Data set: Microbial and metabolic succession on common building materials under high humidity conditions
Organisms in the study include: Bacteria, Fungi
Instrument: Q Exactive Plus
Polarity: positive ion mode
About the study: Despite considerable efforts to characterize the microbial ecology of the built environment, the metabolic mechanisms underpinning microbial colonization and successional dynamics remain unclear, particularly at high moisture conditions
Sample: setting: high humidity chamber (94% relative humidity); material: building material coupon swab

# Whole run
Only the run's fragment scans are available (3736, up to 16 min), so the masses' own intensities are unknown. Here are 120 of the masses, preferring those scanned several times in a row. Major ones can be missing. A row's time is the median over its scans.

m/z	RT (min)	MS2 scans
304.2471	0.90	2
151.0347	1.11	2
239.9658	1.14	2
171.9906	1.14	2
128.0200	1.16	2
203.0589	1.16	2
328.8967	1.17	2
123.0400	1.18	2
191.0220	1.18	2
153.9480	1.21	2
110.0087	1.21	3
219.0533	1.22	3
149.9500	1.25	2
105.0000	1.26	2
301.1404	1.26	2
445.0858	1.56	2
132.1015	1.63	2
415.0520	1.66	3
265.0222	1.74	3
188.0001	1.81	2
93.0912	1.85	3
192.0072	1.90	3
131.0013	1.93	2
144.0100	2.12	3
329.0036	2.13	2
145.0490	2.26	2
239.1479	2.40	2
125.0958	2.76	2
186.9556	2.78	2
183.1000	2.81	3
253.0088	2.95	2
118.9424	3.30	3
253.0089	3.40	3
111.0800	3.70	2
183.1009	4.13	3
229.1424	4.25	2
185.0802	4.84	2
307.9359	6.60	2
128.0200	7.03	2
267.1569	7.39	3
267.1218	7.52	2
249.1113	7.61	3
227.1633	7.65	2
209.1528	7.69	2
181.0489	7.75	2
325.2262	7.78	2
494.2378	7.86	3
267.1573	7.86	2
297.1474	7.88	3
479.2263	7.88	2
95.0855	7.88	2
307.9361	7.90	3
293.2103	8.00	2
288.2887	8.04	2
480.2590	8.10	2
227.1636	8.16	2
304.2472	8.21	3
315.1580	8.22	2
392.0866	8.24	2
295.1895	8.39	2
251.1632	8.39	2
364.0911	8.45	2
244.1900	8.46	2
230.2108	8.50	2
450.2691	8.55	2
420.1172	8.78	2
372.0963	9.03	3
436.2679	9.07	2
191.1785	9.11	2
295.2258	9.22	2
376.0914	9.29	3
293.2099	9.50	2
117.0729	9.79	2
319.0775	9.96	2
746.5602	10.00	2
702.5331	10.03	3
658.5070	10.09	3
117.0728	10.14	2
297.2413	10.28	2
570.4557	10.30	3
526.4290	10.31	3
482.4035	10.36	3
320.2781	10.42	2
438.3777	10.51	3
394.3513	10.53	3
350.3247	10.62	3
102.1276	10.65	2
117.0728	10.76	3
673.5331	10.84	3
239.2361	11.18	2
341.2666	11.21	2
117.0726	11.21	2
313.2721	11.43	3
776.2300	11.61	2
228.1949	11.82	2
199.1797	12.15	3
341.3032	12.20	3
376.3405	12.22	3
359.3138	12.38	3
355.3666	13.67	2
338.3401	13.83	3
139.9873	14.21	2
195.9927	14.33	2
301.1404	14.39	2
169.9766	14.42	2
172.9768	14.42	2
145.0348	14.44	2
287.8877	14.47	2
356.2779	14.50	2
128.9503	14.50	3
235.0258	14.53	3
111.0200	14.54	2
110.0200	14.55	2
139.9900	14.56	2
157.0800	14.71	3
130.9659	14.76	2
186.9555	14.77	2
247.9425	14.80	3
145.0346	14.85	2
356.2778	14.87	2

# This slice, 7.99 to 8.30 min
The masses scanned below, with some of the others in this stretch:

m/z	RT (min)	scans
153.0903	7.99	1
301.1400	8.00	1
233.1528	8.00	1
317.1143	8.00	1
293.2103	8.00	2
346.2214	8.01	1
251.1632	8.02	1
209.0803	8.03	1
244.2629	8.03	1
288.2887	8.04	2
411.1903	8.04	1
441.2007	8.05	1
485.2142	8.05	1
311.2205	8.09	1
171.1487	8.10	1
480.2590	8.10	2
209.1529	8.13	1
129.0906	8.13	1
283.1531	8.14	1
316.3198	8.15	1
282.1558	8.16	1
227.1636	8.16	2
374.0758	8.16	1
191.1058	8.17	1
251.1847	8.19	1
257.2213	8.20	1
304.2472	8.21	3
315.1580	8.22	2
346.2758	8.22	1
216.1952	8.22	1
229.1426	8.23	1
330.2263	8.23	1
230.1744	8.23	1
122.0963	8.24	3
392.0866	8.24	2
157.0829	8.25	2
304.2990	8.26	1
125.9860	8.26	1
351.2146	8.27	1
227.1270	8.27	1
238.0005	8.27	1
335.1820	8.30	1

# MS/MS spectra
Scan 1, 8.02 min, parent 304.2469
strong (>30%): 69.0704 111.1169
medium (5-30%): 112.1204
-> [M+NH4]+ of C16H30O4, probably 2,2,4-Trimethyl-1,3-pentadienol diisobutyrate, CC(C)C(=O)OCC(C)(C)C(OC(=O)C(C)C)C(C)C. Class: Carboxylic acids and derivatives.
Structure candidates for C16H30O4 [M+NH4]+, most likely first: 2,2,4-Trimethyl-1,3-pentadienol diisobutyrate, CC(C)C(=O)OCC(C)(C)C(OC(=O)C(C)C)C(C)C: 86%; not listed: 14%

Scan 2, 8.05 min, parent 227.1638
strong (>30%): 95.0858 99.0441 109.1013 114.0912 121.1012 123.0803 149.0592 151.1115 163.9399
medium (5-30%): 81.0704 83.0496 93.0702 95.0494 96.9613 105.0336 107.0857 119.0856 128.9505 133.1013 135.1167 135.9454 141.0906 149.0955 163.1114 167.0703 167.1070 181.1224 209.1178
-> C13H23O3+; most likely C13H22O3 as [M+H]+. No structure assigned.

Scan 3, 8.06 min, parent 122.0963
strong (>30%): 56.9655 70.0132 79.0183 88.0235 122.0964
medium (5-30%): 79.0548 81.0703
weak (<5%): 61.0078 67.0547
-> Ion formula C8H12N+; adduct and structure open. A better scan would help confirm this. Much of the strong signal is not assigned to this ion.

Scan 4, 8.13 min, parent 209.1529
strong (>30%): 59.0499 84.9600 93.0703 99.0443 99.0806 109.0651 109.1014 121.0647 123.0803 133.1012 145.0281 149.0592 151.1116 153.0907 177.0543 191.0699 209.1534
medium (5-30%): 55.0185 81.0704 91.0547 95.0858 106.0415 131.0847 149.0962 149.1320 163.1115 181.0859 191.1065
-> Comes out with scan 2, and together they fit one molecule, C13H22O3, as [M+H]+ there and [M+H-H2O]+ here. The ion is then C13H21O2+.

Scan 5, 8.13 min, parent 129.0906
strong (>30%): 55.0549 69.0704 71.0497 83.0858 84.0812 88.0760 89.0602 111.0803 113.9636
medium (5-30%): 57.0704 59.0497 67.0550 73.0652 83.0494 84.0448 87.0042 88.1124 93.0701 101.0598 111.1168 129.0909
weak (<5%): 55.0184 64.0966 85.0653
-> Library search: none. No formula scored well. Losses from the precursor: H2O to 111.0803, CH2O2 to 83.0858, C2H6O to 83.0494, C2H4O2 to 69.0704. By mass alone: 84.0812 C5H10N+, 83.0858 C6H11+, 71.0497 C4H7O+, 69.0704 C5H9+, 55.0549 C4H7+. Possible markers: 84.0812 (lysine or pipecolate immonium).

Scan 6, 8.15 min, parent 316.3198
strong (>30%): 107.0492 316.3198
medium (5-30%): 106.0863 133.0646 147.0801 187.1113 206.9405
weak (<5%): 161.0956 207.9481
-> Ion formula C19H42NO2+; adduct and structure open.

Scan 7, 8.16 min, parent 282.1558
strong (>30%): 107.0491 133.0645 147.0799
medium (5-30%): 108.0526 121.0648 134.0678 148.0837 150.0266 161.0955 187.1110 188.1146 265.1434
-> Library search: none. No formula scored well.

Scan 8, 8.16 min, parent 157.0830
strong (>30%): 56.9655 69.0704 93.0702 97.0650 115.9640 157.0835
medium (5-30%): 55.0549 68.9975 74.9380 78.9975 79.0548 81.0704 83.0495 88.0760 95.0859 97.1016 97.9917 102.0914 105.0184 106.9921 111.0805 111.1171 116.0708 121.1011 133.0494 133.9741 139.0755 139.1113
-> Tentative composition C6H14NaO3+. A better scan would help confirm this. Much of the strong signal is not assigned to this ion.

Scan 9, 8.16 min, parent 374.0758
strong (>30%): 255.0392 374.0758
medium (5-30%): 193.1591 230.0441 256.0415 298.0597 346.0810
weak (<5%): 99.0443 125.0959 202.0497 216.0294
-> Tentative composition C20H12N3O5+. This ion alone may not settle the call.

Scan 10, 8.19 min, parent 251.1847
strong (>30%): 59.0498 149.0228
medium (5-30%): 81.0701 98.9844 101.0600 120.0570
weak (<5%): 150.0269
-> Tentative composition C12H27O5+. The call may need more than this one scan. Much of the strong signal is not assigned to this ion.

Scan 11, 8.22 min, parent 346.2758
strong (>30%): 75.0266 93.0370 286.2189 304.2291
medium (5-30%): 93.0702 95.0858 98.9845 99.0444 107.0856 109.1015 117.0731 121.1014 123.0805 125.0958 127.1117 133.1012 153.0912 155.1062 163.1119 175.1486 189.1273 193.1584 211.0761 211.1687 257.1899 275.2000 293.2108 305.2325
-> Tentative composition C19H40NO2S+. A better scan would help confirm this.

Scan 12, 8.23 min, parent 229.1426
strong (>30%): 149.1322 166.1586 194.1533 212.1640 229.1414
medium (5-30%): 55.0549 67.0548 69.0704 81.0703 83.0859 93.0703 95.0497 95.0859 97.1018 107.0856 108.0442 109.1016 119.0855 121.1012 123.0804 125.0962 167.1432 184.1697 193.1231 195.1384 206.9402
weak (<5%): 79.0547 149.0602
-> Tentative composition C12H21O4+. A better scan would help confirm this.

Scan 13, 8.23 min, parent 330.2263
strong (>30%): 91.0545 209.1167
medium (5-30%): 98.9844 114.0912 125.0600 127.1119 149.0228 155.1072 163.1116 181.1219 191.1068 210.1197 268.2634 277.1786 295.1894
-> C17H32NO5+; most likely C17H28O5 as [M+NH4]+. No structure assigned. Much of the strong signal is not assigned to this ion.

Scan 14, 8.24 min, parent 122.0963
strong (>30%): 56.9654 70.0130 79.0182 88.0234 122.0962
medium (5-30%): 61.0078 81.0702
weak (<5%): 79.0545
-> Tentative composition C8H12N+. A better scan would help confirm this. Much of the strong signal is not assigned to this ion.

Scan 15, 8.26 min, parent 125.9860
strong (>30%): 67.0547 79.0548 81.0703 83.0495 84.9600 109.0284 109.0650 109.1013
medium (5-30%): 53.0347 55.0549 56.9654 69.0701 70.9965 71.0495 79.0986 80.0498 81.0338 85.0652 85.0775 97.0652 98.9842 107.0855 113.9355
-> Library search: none. No formula scored well.

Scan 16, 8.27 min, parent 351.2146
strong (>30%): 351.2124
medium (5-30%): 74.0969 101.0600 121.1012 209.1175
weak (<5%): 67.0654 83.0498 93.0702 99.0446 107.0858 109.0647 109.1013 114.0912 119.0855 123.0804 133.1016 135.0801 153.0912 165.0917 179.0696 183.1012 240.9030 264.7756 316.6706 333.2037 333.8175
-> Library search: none. No formula scored well. Losses from the precursor: H2O to 333.2037. By mass alone: 121.1012 C9H13+, 101.0600 C5H9O2+, 99.0446 C5H7O2+, 83.0498 C5H7O+, 74.0969 C4H12N+.

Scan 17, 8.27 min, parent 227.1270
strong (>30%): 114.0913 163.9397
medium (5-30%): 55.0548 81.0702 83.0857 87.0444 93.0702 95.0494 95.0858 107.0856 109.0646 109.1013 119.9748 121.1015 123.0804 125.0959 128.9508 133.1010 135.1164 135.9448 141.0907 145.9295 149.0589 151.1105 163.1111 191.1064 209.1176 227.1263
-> C12H19O4+; most likely C12H18O4 as [M+H]+. No structure assigned.

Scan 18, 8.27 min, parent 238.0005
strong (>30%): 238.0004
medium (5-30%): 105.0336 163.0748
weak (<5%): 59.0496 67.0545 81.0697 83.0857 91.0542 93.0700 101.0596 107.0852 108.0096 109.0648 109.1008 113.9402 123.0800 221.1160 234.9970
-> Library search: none. No formula scored well. By mass alone: 59.0496 C3H7O+.

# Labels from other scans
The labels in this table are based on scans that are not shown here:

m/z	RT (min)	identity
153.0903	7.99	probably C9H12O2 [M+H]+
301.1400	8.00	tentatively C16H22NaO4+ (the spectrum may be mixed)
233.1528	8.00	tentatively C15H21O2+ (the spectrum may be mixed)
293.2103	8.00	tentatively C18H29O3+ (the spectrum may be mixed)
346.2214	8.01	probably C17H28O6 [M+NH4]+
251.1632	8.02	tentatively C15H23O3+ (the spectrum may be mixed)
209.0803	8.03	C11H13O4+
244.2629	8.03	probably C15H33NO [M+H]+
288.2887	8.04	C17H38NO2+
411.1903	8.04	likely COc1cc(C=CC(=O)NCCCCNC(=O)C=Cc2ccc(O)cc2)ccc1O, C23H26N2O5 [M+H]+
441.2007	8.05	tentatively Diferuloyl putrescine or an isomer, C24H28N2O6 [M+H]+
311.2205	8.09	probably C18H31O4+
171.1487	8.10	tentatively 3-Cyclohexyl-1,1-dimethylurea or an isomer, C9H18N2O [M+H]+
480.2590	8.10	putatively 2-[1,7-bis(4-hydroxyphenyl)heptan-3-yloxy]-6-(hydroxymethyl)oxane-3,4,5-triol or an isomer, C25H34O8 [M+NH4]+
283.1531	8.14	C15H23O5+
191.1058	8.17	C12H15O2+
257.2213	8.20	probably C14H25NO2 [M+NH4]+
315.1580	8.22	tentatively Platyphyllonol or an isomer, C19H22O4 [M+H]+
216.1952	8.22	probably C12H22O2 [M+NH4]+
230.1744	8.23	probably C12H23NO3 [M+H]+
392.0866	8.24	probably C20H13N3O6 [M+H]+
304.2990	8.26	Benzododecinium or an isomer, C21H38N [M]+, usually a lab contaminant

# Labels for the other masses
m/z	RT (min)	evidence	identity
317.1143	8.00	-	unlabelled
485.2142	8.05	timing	probably [M+Na]+ of the molecule that gives 480.2590 (C25H34O8)
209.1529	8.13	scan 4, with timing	probably [M+H-H2O]+ of the molecule that gives 227.1636 (C13H22O3)
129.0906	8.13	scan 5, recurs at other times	unlabelled (perhaps background, or a peak's tail)
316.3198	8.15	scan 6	probably C19H42NO2+
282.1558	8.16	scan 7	unlabelled
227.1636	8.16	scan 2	probably C13H22O3 [M+H]+
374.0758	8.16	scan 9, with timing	probably [M+H-H2O]+ of the molecule that gives 392.0866 (C20H13N3O6)
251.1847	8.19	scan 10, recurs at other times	tentatively C12H27O5+ (the spectrum may be mixed) (perhaps background, or a peak's tail)
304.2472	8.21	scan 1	likely 2,2,4-Trimethyl-1,3-pentadienol diisobutyrate, C16H30O4 [M+NH4]+, usually a lab contaminant
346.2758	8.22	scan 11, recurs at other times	tentatively C19H40NO2S+ (perhaps background, or a peak's tail)
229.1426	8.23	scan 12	tentatively C12H21O4+
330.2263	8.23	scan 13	probably C17H28O5 [M+NH4]+ (the spectrum may be mixed)
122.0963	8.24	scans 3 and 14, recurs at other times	probably C8H12N+ (the spectrum may be mixed) (perhaps background, or a peak's tail)
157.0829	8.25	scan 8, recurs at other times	tentatively C6H14NaO3+ (the spectrum may be mixed) (perhaps background, or a peak's tail)
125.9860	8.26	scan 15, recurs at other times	unlabelled (perhaps background, or a peak's tail)
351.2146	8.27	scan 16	unlabelled
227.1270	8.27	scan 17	probably C12H18O4 [M+H]+
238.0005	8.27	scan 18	unlabelled
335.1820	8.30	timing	probably [M+Na]+ of the molecule that gives 330.2263 (C17H28O5)

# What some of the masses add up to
- At 8.10 min, 2 masses probably come from one molecule, putatively 2-[1,7-bis(4-hydroxyphenyl)heptan-3-yloxy]-6-(hydroxymethyl)oxane-3,4,5-triol or an isomer (C25H34O8): 480.2590 [M+NH4]+ and 485.2142 [M+Na]+.
- At 8.16 min, 2 masses probably come from one molecule, C13H22O3: 227.1636 [M+H]+ and 209.1529 [M+H-H2O]+.
- At 8.23 min, 2 masses probably come from one molecule, C17H28O5: 330.2263 [M+NH4]+ and 335.1820 [M+Na]+.
- At 8.24 min, 2 masses probably come from one molecule, C20H13N3O6: 392.0866 [M+H]+ and 374.0758 [M+H-H2O]+.